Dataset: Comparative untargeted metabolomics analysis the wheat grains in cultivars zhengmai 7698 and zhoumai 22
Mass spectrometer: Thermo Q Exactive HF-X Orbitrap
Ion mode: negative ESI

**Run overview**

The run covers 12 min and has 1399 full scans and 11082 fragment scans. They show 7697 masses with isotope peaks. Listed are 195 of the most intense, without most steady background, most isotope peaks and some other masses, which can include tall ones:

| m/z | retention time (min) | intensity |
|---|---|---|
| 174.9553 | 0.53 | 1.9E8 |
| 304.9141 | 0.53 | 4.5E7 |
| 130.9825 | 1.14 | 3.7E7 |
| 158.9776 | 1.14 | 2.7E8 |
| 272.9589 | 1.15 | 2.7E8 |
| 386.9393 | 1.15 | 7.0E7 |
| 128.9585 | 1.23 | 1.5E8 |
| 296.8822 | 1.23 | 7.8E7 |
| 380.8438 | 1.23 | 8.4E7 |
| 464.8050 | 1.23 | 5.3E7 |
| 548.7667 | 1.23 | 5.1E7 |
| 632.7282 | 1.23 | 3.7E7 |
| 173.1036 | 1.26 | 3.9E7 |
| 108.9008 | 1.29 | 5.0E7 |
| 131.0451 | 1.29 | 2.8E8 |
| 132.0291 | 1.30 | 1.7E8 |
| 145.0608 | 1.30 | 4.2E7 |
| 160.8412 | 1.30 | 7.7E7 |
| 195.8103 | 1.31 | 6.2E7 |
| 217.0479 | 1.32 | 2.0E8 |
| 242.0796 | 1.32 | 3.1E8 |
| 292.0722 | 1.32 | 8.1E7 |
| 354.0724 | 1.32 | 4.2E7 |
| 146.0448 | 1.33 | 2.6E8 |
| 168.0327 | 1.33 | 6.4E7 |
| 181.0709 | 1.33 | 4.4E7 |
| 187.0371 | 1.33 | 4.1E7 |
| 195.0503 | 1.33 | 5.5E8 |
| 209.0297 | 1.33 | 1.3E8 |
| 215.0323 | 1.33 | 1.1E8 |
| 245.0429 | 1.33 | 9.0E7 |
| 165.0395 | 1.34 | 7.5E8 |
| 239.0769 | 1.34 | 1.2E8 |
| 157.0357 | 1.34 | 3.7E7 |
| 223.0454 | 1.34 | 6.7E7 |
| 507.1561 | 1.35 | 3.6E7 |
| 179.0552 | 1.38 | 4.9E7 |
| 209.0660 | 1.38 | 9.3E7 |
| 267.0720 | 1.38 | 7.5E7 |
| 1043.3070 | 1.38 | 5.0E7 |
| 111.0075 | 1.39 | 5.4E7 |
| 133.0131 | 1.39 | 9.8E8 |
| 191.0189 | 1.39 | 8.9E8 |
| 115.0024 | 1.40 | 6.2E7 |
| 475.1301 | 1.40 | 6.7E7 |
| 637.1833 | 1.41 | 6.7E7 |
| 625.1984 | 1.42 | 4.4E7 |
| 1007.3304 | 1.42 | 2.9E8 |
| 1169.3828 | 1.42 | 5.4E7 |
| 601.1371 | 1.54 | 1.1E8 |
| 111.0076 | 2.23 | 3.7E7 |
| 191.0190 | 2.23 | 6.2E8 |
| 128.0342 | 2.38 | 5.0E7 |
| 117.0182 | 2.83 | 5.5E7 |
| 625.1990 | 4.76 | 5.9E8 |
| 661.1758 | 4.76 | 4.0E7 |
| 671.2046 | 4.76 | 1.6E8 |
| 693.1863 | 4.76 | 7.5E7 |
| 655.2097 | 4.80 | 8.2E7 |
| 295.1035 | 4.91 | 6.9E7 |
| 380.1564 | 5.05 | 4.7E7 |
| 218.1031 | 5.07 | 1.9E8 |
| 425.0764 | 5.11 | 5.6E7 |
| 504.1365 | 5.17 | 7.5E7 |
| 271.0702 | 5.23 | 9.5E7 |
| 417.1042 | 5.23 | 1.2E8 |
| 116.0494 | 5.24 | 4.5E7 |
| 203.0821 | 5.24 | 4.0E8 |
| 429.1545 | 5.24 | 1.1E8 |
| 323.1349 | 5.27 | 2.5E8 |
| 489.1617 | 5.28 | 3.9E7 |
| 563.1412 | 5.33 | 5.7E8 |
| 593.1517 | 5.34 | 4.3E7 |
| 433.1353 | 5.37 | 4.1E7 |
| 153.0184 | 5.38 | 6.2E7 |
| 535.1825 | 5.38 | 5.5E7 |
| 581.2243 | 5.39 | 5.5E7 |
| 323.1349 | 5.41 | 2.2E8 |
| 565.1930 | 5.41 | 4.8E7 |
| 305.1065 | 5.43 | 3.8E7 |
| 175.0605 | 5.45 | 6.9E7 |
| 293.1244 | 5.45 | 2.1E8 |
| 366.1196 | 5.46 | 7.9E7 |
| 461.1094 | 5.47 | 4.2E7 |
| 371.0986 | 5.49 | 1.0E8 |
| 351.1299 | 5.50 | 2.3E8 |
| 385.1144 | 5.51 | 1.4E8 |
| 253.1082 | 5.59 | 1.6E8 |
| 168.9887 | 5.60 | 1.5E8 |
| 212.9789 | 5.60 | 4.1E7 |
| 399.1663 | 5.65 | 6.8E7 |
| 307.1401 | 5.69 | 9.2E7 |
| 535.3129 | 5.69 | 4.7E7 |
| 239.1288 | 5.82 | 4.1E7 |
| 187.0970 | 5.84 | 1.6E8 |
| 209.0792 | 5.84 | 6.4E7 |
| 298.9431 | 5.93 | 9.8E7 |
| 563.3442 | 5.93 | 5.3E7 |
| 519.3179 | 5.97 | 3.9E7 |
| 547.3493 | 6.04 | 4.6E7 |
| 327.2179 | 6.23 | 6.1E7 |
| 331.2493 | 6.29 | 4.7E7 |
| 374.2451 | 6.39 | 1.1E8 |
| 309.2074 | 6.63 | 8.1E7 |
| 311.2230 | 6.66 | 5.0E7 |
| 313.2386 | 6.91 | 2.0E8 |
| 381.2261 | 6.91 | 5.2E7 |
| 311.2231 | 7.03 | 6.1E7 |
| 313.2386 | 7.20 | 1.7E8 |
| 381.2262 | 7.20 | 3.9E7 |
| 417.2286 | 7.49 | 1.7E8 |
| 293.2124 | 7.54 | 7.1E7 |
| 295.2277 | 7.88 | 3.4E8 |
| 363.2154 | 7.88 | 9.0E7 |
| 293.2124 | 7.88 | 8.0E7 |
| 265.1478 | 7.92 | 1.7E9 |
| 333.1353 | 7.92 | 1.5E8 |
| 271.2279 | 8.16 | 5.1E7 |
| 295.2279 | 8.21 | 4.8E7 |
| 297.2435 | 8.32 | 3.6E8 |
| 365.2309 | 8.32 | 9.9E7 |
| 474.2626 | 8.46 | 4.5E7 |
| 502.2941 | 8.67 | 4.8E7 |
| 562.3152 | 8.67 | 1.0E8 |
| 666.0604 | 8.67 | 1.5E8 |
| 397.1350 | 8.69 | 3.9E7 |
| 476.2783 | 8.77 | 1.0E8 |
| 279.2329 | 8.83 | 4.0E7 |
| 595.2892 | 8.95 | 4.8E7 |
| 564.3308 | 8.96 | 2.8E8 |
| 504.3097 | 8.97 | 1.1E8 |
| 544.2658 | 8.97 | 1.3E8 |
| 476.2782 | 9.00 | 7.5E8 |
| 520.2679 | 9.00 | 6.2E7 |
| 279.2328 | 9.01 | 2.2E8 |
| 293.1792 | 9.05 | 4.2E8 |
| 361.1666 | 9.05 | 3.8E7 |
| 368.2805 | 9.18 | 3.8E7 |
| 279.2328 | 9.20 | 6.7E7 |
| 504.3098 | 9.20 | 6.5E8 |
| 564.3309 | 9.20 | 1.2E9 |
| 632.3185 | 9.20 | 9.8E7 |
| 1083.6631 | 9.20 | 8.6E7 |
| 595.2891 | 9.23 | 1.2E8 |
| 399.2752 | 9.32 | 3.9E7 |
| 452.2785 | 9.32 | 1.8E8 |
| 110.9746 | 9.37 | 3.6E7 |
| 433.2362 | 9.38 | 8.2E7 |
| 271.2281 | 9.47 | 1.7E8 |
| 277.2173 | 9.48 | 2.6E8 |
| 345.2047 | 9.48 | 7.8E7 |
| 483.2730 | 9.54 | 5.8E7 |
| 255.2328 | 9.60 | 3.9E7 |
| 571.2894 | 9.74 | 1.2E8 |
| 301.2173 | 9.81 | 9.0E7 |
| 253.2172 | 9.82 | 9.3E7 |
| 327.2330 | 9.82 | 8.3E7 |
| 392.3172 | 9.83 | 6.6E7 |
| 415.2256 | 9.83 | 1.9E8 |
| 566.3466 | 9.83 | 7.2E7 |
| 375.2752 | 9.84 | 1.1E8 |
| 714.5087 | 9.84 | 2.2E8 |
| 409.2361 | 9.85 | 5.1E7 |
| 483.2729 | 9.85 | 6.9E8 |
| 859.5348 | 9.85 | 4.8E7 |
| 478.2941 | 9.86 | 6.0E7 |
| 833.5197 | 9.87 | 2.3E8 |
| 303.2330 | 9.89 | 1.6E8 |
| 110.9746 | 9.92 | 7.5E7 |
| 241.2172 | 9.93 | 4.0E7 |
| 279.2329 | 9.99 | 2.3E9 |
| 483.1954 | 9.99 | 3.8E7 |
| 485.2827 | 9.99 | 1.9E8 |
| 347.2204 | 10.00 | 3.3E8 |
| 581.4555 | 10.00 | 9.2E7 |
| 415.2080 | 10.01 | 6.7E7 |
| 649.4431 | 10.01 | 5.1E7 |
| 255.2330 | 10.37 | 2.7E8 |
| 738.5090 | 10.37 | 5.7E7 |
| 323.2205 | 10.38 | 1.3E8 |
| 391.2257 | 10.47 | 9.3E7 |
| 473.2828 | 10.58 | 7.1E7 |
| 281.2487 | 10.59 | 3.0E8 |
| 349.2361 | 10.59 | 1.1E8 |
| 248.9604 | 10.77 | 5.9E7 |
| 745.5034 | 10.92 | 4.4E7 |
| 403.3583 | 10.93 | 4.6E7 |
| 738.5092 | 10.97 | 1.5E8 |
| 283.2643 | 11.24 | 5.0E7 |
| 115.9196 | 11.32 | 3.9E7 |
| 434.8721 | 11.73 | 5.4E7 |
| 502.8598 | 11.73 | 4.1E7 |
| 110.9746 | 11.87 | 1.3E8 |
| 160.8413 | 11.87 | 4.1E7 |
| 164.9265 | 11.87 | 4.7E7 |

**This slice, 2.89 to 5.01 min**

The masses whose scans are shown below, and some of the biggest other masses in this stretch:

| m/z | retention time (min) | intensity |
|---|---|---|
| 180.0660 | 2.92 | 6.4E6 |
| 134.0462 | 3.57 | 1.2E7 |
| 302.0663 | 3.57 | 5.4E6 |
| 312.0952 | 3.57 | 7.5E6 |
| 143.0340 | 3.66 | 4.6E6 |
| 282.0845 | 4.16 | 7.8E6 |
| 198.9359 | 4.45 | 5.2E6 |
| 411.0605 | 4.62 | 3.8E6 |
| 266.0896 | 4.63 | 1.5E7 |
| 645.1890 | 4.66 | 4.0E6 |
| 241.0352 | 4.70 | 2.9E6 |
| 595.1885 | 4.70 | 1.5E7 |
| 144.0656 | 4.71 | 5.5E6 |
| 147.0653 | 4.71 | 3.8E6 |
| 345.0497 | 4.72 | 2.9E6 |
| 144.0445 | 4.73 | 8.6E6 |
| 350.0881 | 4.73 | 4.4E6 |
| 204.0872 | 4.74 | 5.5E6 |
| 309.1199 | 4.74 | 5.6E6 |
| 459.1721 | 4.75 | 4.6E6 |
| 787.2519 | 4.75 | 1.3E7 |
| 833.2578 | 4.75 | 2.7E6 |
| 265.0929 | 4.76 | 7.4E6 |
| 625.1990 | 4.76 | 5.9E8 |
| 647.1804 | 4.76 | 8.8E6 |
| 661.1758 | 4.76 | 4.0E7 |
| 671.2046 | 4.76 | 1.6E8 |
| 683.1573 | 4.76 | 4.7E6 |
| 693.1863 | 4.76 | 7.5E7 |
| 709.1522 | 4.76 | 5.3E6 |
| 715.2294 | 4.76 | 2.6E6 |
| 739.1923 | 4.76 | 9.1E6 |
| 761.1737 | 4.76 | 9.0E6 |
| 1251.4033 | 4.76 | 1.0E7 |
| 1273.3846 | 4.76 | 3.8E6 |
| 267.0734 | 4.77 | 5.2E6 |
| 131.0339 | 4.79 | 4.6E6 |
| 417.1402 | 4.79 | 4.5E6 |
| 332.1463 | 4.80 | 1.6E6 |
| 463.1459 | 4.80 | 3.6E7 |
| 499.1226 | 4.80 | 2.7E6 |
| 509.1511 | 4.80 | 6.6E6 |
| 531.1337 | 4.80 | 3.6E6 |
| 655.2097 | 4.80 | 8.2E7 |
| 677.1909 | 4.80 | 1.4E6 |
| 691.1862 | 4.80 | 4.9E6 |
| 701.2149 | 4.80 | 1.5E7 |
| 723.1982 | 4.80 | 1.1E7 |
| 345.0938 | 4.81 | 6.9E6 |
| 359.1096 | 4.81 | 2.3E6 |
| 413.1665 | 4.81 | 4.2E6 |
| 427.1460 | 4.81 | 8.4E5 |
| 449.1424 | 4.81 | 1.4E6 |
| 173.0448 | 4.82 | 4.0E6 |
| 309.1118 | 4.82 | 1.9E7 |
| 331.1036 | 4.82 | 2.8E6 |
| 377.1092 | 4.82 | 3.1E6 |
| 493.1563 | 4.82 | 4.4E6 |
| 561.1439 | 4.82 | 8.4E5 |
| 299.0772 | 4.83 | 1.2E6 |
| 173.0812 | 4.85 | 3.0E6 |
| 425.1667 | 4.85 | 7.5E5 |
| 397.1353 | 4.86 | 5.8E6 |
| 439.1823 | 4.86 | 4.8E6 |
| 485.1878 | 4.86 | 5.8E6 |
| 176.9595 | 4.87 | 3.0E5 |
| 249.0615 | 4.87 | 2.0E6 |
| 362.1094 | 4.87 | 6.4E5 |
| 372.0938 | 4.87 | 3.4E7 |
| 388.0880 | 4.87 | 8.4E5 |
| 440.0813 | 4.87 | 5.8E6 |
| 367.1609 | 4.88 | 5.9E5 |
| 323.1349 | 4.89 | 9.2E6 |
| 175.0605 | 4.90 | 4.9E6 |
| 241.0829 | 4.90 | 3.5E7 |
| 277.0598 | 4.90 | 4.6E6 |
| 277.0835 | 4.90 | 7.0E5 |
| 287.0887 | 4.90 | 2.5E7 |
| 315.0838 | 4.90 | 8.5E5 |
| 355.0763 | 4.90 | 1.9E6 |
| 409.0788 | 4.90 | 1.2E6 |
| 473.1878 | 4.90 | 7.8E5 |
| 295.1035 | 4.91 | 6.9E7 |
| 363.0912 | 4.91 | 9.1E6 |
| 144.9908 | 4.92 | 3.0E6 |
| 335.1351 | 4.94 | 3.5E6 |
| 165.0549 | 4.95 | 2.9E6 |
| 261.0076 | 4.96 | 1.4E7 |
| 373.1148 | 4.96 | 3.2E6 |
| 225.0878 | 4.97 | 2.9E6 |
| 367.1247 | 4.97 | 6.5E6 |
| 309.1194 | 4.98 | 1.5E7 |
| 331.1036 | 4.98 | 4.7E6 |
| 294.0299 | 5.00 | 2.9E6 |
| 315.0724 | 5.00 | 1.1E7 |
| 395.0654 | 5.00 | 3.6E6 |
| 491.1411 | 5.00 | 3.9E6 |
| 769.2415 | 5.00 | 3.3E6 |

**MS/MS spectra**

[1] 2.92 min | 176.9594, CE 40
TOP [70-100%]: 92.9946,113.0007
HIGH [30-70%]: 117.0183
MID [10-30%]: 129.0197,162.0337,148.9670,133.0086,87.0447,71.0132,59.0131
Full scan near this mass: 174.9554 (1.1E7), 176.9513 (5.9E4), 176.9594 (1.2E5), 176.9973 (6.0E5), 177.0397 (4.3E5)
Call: Formula: undetermined. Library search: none. The spectrum may be mixed.

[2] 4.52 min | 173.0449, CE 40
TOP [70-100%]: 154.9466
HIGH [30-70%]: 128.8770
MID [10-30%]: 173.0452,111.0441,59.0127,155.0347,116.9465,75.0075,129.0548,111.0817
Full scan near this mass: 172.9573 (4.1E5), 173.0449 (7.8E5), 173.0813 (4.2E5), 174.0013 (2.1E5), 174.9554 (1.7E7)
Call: Tentative composition C7H9O5-. Much of the strong signal is not assigned to this ion. The spectrum may be mixed.

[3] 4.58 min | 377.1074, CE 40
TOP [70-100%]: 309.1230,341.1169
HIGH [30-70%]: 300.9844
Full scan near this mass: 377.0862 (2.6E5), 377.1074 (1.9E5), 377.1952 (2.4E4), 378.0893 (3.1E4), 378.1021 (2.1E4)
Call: Tentative composition C15H21O11-. This ion alone may not settle the call. Much of the strong signal is not assigned to this ion. The spectrum may be mixed.

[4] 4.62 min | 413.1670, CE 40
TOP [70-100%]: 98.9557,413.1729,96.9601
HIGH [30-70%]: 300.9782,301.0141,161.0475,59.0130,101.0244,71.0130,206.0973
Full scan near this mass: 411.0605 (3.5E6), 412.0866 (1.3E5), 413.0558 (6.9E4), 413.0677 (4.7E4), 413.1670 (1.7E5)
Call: The ion is C16H29O12-. A better scan would help confirm this.

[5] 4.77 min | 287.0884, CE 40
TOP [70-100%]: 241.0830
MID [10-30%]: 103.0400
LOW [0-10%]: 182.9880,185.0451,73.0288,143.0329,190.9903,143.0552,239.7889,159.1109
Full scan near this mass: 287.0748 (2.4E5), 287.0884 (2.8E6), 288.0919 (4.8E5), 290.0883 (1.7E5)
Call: Tentative composition C11H15N2O7-.

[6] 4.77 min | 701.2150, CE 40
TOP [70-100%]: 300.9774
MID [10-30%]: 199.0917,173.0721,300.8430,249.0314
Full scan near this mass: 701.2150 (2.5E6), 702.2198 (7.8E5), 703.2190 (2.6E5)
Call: Tentative composition C27H41O21-. This ion alone may not settle the call. Much of the strong signal is not assigned to this ion.

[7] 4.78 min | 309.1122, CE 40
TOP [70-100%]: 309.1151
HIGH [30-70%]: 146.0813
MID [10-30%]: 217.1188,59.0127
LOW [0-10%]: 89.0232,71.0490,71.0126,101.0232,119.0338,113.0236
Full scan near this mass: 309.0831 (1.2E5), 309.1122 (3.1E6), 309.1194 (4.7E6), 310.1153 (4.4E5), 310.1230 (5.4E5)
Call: Formula: undetermined. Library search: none. The spectrum may be mixed.

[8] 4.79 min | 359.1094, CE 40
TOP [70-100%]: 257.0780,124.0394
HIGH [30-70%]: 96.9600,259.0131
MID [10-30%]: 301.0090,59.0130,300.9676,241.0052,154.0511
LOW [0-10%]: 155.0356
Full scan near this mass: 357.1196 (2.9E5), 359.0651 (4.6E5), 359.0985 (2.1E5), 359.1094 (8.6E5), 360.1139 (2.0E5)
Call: Formula: undetermined. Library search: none.

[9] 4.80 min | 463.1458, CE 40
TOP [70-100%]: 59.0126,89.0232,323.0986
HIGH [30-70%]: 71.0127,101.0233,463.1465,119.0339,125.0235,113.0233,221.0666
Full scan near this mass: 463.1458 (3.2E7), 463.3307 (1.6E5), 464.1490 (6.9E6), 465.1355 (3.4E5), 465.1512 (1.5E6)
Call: Formula: undetermined. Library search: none.

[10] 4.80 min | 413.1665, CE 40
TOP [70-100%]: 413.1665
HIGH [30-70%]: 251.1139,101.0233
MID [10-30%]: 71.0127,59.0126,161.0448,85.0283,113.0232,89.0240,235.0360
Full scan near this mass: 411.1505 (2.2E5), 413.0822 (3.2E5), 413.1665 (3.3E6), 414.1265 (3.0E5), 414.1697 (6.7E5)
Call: Formula: undetermined. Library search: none.

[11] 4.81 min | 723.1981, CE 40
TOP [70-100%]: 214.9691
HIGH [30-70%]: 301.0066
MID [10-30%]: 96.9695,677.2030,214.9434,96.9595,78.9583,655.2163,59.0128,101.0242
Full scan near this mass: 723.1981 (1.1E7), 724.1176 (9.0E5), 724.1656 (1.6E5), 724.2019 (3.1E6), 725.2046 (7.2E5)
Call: Comes out with scan 6, and the two masses fit one molecule, C26H40O19, as [M+HCOO]- there and [M-H+HCOONa]- here. So this ion is probably C27H40NaO21-.

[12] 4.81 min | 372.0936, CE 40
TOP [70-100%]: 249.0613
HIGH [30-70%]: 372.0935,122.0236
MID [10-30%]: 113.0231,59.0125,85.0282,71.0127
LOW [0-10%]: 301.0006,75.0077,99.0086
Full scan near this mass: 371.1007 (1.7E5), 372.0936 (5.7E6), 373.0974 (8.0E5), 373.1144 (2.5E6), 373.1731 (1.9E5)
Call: The ion is C15H18NO10-. Estimated probability 1.00. Class: Organooxygen compounds.
Peak assignments: 372.0935 precursor | 122.0236 C6H4NO2- | 113.0231 C5H5O3- | 99.0086 C4H3O3- | 85.0282 C4H5O2- | 75.0077 C2H3O3- | 71.0127 C3H3O2- | 59.0125 C2H3O2-

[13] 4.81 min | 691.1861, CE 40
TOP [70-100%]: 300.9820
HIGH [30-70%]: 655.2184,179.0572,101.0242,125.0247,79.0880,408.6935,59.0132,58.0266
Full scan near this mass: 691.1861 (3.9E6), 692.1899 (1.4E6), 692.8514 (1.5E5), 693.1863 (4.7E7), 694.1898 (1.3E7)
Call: Appears at about the same time as scan 6, and the two masses fit one molecule, C26H40O19, as [M+HCOO]- there and [M+Cl]- here. That would make the ion C26H40ClO19-.

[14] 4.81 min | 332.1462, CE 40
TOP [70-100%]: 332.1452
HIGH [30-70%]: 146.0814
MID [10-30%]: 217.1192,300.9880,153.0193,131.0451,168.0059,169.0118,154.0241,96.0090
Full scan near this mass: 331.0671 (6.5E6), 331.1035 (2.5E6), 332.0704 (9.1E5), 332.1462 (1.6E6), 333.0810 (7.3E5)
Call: Tentative composition C13H22N3O7-. Estimated probability 0.57.
Peak assignments: 332.1452 precursor | 169.0118 C5H3N3O4-• | 168.0059 C7H4O5-• | 154.0241 C5H4N3O3- | 153.0193 C7H5O4- | 146.0814 C6H12NO3- | 131.0451 C4H7N2O3- | 96.0090 C4H2NO2-

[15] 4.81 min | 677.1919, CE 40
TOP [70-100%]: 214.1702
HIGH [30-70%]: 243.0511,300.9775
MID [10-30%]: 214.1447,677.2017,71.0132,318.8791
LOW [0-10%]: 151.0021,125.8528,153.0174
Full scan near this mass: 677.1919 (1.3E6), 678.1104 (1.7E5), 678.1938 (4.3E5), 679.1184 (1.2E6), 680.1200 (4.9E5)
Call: Comes out with scan 6, and the two masses fit one molecule, C26H40O19, as [M+HCOO]- there and [M+Na-2H]- here. The ion is then C26H38NaO19-.

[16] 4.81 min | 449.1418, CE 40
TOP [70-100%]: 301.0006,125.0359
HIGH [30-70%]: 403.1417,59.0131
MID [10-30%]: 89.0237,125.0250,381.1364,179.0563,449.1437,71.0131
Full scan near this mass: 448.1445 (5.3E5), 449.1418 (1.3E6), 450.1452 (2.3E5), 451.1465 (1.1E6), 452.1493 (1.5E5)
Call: Tentative composition C16H30ClO12-. This ion alone may not settle the call.

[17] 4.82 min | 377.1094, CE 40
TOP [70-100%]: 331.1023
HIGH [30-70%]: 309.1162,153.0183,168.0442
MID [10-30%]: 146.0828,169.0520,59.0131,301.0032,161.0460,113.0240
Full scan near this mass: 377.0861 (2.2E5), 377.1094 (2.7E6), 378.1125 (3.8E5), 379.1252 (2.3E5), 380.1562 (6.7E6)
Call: The ion is C15H21O11-. Estimated probability 0.99. Class: Organooxygen compounds.
Peak assignments: 331.1023 C14H19O9- | 153.0183 C7H5O4- | 113.0240 C5H5O3- | 59.0131 C2H3O2-

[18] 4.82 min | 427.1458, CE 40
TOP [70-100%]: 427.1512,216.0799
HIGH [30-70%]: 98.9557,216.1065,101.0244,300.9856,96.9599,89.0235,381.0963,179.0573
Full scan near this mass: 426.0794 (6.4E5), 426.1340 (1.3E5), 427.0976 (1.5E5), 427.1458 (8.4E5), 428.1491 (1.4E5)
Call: Formula: undetermined. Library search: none.

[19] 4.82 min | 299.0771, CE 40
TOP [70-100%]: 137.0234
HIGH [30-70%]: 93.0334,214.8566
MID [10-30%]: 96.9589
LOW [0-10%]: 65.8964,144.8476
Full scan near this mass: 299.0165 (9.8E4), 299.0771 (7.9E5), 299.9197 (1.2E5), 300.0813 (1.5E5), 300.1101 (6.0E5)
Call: Likely formula C13H16O8 ([M-H]-, ion C13H15O8-). Estimated probability 0.76.
Peak assignments: 137.0234 C7H5O3- | 93.0334 C6H5O-

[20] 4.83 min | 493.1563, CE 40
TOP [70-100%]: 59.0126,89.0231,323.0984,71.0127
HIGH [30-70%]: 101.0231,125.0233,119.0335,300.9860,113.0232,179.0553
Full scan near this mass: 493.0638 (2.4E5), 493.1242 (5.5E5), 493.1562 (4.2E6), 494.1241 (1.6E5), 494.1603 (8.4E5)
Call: Likely formula C20H30O14 ([M-H]-, ion C20H29O14-). A better scan would help confirm this. Estimated probability 0.88.
Peak assignments: 179.0553 C6H11O6- | 125.0233 C6H5O3- | 119.0335 C4H7O4- | 113.0232 C5H5O3- | 101.0231 C4H5O3- | 89.0231 C3H5O3- | 71.0127 C3H3O2- | 59.0126 C2H3O2-

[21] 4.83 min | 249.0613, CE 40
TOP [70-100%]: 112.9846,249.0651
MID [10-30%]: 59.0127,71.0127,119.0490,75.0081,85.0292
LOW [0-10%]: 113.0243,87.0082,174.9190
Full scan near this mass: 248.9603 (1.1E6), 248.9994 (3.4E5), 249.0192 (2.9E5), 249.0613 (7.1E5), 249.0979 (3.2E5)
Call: Formula: undetermined. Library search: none. The spectrum may be mixed.

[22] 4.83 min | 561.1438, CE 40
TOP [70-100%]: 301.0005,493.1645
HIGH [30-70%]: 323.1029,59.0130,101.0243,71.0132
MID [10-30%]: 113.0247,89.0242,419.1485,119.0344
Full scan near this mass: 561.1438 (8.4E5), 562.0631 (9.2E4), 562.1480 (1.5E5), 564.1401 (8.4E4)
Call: Elutes with scan 20, and the two masses fit one molecule, C20H30O14, as [M-H]- there and [M-H+HCOONa]- here. That would make the ion C21H30NaO16-.
Peak assignments: 119.0344 C4H7O4- | 113.0247 C5H5O3- | 101.0243 C4H5O3- | 89.0242 C3H5O3- | 71.0132 C3H3O2- | 59.0130 C2H3O2-

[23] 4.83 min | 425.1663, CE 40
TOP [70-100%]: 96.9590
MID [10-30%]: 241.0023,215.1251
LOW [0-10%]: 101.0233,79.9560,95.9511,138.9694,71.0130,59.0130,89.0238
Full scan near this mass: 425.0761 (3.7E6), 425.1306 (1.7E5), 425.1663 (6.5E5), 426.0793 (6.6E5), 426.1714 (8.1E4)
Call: Tentative composition C17H29O12-. This ion alone may not settle the call. Much of the strong signal is not assigned to this ion. The spectrum may be mixed.

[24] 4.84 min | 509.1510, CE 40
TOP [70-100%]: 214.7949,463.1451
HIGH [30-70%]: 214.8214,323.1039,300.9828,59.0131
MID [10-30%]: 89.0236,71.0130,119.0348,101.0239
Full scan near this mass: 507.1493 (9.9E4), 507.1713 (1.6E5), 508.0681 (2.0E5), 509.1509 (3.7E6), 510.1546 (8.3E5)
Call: The ion is C20H29O15-.

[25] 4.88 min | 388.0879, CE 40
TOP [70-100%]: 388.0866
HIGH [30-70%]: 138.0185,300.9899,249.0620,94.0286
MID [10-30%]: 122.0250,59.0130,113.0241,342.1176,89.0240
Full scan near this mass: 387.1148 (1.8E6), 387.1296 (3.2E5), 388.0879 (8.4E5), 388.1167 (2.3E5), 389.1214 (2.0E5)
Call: The ion is C14H15N5NaO7-. Estimated probability 0.96. Class: Purine nucleosides. This ion alone may not settle the call.
Peak assignments: 388.0866 precursor | 249.0620 C10H9N4O4- | 138.0185 C6H4NO3- | 122.0250 C6H4NO2- | 113.0241 C5H5O3- | 94.0286 C5H4NO- | 89.0240 C3H5O3- | 59.0130 C2H3O2-

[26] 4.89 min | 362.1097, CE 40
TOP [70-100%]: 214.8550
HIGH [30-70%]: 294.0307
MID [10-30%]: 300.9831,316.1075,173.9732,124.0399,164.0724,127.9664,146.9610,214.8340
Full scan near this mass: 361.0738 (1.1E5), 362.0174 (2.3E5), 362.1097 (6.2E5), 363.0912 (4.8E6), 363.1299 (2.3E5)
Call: Tentative composition C14H20NO10-. This ion alone may not settle the call. Much of the strong signal is not assigned to this ion.

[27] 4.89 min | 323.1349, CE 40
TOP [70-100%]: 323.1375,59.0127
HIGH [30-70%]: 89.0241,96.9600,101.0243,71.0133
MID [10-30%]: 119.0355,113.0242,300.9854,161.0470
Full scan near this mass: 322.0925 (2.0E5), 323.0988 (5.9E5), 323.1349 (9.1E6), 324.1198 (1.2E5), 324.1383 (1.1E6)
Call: Formula: undetermined. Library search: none.

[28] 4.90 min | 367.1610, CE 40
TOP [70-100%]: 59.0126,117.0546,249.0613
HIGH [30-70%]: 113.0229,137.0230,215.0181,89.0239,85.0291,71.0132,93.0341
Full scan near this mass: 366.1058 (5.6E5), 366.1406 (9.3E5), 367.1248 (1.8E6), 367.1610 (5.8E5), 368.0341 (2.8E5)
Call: Tentative composition C15H27O10-. Estimated probability 0.83. The spectrum may be mixed.
Peak assignments: 137.0230 C7H5O3- | 117.0546 C5H9O3- | 113.0229 C5H5O3- | 93.0341 C6H5O- | 89.0239 C3H5O3- | 85.0291 C4H5O2- | 71.0132 C3H3O2- | 59.0126 C2H3O2-

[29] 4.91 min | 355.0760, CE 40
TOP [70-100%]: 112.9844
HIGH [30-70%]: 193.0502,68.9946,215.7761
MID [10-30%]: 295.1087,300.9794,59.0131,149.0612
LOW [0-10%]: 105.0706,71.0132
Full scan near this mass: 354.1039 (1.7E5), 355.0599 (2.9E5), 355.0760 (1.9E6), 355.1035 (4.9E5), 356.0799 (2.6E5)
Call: Elutes with scan 5, and together they fit one molecule, C10H14N2O5, as [M+HCOO]- there and [M+HCOO+HCOONa]- here. From this scan alone: The ion is C12H14F3N2O7-. Estimated probability 0.97. Class: Pyrimidine nucleosides. This ion alone may not settle the call.
Peak assignments: 149.0612 C6H10FO3- | 112.9844 C2F3O2- | 71.0132 C3H3O2- | 68.9946 CF3- | 59.0131 C2H3O2-

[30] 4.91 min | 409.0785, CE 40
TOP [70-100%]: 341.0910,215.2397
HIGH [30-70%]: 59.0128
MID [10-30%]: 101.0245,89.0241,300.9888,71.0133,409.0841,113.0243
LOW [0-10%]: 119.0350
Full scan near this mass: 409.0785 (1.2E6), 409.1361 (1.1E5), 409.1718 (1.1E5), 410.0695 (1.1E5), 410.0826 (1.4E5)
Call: Formula: undetermined. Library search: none.

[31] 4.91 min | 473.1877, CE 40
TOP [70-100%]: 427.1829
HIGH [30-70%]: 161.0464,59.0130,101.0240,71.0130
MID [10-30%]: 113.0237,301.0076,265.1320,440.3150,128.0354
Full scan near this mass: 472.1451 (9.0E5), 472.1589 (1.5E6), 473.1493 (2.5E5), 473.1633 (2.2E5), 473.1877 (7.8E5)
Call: Tentative composition C18H33O14-. This ion alone may not settle the call.

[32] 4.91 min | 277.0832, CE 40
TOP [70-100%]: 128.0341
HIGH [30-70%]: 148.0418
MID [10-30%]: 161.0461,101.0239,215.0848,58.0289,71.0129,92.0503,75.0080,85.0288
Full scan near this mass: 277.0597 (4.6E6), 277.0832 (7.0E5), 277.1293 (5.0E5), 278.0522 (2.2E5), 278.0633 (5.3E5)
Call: Formula: undetermined. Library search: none. The spectrum may be mixed.

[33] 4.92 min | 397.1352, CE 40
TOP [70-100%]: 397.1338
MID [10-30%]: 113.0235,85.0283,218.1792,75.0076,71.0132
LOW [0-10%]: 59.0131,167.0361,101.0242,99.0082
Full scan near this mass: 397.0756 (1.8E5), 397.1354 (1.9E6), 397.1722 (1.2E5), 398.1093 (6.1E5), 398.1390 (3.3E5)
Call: The ion is C15H25O12-. Estimated probability 1.00. Class: Organooxygen compounds.
Peak assignments: 397.1338 precursor | 113.0235 C5H5O3- | 101.0242 C4H5O3- | 99.0082 C4H3O3- | 85.0283 C4H5O2- | 75.0076 C2H3O3- | 71.0132 C3H3O2- | 59.0131 C2H3O2-

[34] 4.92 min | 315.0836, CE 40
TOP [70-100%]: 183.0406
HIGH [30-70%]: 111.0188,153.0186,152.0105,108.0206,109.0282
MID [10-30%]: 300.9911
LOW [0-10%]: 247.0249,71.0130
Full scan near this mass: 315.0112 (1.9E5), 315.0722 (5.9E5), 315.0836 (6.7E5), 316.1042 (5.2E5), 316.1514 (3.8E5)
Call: Likely formula C12H16N2O8 ([M-H]-, ion C12H15N2O8-). Estimated probability 0.78. The spectrum may be mixed.
Possible structures for C12H16N2O8 [M-H]- (probability): O=C(O)CCn1c(=O)ccn(C2OC(CO)C(O)C2O)c1=O (in silico) 7% | CCOC(=O)c1cc(=O)[nH]c(=O)n1C1OC(CO)C(O)C1O 7% | COC(=O)c1ncn(C2OC(CO)C(O)C2O)c1C(=O)OC 4% | none of these 82%
Peak assignments: 183.0406 C7H7N2O4- | 153.0186 C7H5O4- | 152.0105 C7H4O4-• | 111.0188 C4H3N2O2- | 109.0282 C6H5O2- | 108.0206 C6H4O2-• | 71.0130 C3H3O2-

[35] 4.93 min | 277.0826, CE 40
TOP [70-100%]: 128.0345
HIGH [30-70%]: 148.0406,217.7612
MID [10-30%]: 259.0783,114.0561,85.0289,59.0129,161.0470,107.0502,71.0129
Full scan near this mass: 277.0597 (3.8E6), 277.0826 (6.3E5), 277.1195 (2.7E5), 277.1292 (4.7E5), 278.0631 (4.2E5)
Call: Formula: undetermined. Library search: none. The spectrum may be mixed.

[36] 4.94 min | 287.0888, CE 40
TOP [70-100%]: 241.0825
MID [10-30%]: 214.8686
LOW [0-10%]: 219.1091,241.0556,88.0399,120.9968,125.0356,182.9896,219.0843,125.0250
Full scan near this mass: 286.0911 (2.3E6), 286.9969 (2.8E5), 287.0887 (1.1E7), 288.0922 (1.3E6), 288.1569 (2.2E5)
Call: The ion is C11H15N2O7-. Estimated probability 0.98. Class: Pyrimidine nucleosides.
Peak assignments: 241.0825 C10H13N2O5-

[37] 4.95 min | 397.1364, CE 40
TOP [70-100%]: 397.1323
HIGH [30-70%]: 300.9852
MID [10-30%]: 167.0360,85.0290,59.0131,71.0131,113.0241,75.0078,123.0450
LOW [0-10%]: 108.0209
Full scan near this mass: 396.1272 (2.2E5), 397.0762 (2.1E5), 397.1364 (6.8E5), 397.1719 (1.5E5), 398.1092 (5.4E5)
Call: The ion is C15H25O12-. Estimated probability 0.97.
Peak assignments: 397.1323 precursor | 123.0450 C7H7O2- | 113.0241 C5H5O3- | 108.0209 C6H4O2-• | 85.0290 C4H5O2- | 75.0078 C2H3O3- | 71.0131 C3H3O2- | 59.0131 C2H3O2-

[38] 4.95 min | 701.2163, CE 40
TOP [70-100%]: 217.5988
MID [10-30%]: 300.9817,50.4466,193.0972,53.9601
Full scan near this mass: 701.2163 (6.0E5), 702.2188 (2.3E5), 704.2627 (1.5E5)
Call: Tentative composition C27H41O21-. This ion alone may not settle the call. Much of the strong signal is not assigned to this ion.

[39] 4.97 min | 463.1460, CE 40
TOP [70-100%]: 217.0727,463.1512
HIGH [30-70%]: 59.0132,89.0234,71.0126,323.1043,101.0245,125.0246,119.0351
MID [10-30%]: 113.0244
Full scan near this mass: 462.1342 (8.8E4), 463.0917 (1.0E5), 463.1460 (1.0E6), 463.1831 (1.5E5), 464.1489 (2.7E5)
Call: Elutes with scan 24, and together they fit one molecule, C19H28O13, as [M+HCOO]- there and [M-H]- here. Going by this scan only: Formula: undetermined. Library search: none.

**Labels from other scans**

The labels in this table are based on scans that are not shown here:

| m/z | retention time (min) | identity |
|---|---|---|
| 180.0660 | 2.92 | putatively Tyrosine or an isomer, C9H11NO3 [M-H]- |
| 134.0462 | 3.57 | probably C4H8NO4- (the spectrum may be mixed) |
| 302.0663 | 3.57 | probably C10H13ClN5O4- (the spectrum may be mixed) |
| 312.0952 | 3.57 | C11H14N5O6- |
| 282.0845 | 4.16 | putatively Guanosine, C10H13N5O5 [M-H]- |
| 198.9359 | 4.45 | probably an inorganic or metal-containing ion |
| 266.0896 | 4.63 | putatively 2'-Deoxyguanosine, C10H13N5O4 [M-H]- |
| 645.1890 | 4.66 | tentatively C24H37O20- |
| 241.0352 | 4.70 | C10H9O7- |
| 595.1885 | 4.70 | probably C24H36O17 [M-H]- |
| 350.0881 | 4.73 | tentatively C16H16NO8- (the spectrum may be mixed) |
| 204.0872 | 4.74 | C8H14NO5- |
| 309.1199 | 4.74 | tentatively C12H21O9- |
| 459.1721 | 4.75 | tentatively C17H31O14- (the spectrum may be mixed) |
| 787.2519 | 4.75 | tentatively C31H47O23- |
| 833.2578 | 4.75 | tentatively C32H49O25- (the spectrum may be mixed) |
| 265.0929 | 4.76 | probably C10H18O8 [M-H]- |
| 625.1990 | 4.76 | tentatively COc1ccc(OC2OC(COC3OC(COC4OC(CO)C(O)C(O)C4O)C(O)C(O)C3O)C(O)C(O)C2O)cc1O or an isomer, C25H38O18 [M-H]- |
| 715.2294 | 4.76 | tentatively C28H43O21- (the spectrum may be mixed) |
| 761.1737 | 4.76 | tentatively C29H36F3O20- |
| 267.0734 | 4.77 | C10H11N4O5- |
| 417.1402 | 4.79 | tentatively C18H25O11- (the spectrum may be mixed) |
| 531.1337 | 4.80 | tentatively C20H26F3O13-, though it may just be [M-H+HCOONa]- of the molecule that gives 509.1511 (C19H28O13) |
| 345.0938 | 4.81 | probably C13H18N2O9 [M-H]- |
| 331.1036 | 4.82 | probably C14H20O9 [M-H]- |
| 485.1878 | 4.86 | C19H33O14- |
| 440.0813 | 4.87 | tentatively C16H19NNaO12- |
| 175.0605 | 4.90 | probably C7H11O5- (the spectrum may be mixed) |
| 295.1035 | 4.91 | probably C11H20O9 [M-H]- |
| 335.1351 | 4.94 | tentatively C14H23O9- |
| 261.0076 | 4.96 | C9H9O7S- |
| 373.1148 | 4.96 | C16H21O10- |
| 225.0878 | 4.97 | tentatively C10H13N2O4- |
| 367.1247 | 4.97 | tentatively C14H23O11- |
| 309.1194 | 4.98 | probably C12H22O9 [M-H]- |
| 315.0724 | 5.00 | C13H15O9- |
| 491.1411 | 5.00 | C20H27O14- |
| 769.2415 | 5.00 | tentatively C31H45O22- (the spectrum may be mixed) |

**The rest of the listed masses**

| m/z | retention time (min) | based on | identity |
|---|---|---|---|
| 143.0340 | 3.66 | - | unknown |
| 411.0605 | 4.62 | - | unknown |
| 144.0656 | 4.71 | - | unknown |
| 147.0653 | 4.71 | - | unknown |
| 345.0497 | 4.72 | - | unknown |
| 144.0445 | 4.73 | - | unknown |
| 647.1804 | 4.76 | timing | probably [M+Na-2H]- of the molecule that gives 625.1990 (C25H38O18) |
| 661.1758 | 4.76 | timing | probably [M+Cl]- of the molecule that gives 625.1990 (C25H38O18) |
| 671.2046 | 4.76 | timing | probably [M+HCOO]- of the molecule that gives 625.1990 (C25H38O18) |
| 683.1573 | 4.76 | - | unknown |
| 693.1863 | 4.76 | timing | probably [M-H+HCOONa]- of the molecule that gives 625.1990 (C25H38O18) |
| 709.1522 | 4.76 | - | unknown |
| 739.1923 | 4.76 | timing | probably [M+CF3COO]- of the molecule that gives 625.1990 (C25H38O18) |
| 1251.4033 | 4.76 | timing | probably [2M-H]- of the molecule that gives 625.1990 (C25H38O18) |
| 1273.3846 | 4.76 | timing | probably [2M+Na-2H]- of the molecule that gives 625.1990 (C25H38O18) |
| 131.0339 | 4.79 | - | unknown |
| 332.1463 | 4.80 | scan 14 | tentatively C13H22N3O7- |
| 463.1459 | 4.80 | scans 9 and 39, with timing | probably [M-H]- of the molecule that gives 509.1511 (C19H28O13) |
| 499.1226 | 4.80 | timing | probably [M+Cl]- of the molecule that gives 509.1511 (C19H28O13) |
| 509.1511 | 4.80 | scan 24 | probably C20H29O15-, which with 463.1459 and 499.1226 fits [M+HCOO]- of C19H28O13 |
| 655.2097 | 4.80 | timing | probably [M-H]- of the molecule that gives 701.2149 (tentatively C26H40O19) |
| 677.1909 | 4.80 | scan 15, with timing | probably [M+Na-2H]- of the molecule that gives 701.2149 (tentatively C26H40O19) |
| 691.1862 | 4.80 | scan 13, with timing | probably [M+Cl]- of the molecule that gives 701.2149 (tentatively C26H40O19) |
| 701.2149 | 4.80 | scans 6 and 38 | tentatively C27H41O21- (the spectrum may be mixed), which with 655.2097, 691.1862, 677.1909 and 723.1982 fits [M+HCOO]- of C26H40O19 |
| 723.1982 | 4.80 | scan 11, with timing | probably [M-H+HCOONa]- of the molecule that gives 701.2149 (tentatively C26H40O19) |
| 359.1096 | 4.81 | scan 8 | unknown |
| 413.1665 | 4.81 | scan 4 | probably C16H29O12- |
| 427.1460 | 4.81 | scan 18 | unknown |
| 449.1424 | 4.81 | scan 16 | tentatively C16H30ClO12- |
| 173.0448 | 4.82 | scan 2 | tentatively C7H9O5- (the spectrum may be mixed) |
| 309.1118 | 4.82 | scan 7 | unknown |
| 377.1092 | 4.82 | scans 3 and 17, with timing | probably [M+HCOO]- of the molecule that gives 331.1036 (C14H20O9) |
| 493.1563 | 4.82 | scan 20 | probably C20H30O14 [M-H]- |
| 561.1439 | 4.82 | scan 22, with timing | probably [M-H+HCOONa]- of the molecule that gives 493.1563 (C20H30O14) |
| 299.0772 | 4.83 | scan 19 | probably C13H16O8 [M-H]- |
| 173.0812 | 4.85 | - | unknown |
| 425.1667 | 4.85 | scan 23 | tentatively C17H29O12- (the spectrum may be mixed) |
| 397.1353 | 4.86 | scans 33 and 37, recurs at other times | C15H25O12- (perhaps background, or a peak's tail) |
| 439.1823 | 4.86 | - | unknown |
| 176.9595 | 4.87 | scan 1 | unknown |
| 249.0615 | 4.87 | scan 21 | unknown |
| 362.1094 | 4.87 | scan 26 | tentatively C14H20NO10- (the spectrum may be mixed) |
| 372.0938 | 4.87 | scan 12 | C15H18NO10- |
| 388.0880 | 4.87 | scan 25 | probably C14H15N5NaO7- |
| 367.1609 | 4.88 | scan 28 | tentatively C15H27O10- (the spectrum may be mixed) |
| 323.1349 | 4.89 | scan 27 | unknown |
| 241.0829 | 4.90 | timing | probably [M-H]- of the molecule that gives 287.0887 (tentatively C10H14N2O5) |
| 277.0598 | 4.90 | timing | probably [M+Cl]- of the molecule that gives 287.0887 (tentatively C10H14N2O5) |
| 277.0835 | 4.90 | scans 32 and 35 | unknown |
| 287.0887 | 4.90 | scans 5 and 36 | tentatively C11H15N2O7-, which with 241.0829 and 277.0598 fits [M+HCOO]- of C10H14N2O5 |
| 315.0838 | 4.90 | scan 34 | probably C12H16N2O8 [M-H]- (the spectrum may be mixed) |
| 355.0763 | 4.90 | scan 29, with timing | probably C12H14F3N2O7-, though it may just be [M+HCOO+HCOONa]- of the molecule that gives 287.0887 (tentatively C10H14N2O5) |
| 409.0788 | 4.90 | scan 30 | unknown |
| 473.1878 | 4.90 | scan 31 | tentatively C18H33O14- |
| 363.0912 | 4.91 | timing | probably [M-H+HCOONa]- of the molecule that gives 295.1035 (C11H20O9) |
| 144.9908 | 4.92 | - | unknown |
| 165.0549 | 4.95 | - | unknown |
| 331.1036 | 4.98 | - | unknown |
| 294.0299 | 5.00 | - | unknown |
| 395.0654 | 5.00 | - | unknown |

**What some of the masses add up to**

- At 4.76 min, 8 masses probably come from one molecule, tentatively COc1ccc(OC2OC(COC3OC(COC4OC(CO)C(O)C(O)C4O)C(O)C(O)C3O)C(O)C(O)C2O)cc1O or an isomer (C25H38O18): 625.1990 [M-H]-, 671.2046 [M+HCOO]-, 661.1758 [M+Cl]-, 647.1804 [M+Na-2H]-, 693.1863 [M-H+HCOONa]-, 739.1923 [M+CF3COO]-, 1251.4033 [2M-H]- and 1273.3846 [2M+Na-2H]-.
- At 4.80 min, 5 masses probably come from one molecule, C26H40O19: 701.2149 [M+HCOO]-, 655.2097 [M-H]-, 691.1862 [M+Cl]-, 677.1909 [M+Na-2H]- and 723.1982 [M-H+HCOONa]-.
- At 4.80 min, 3 masses probably come from one molecule, C19H28O13: 509.1511 [M+HCOO]-, 463.1459 [M-H]- and 499.1226 [M+Cl]-.
- At 4.82 min, 2 masses probably come from one molecule, C20H30O14: 493.1563 [M-H]- and 561.1439 [M-H+HCOONa]-.
- At 4.82 min, 2 masses probably come from one molecule, C14H20O9: 331.1036 [M-H]- and 377.1092 [M+HCOO]-.
- At 4.90 min, 3 masses probably come from one molecule, C10H14N2O5: 287.0887 [M+HCOO]-, 241.0829 [M-H]- and 277.0598 [M+Cl]-.
- At 4.91 min, 2 masses probably come from one molecule, C11H20O9: 295.1035 [M-H]- and 363.0912 [M-H+HCOONa]-.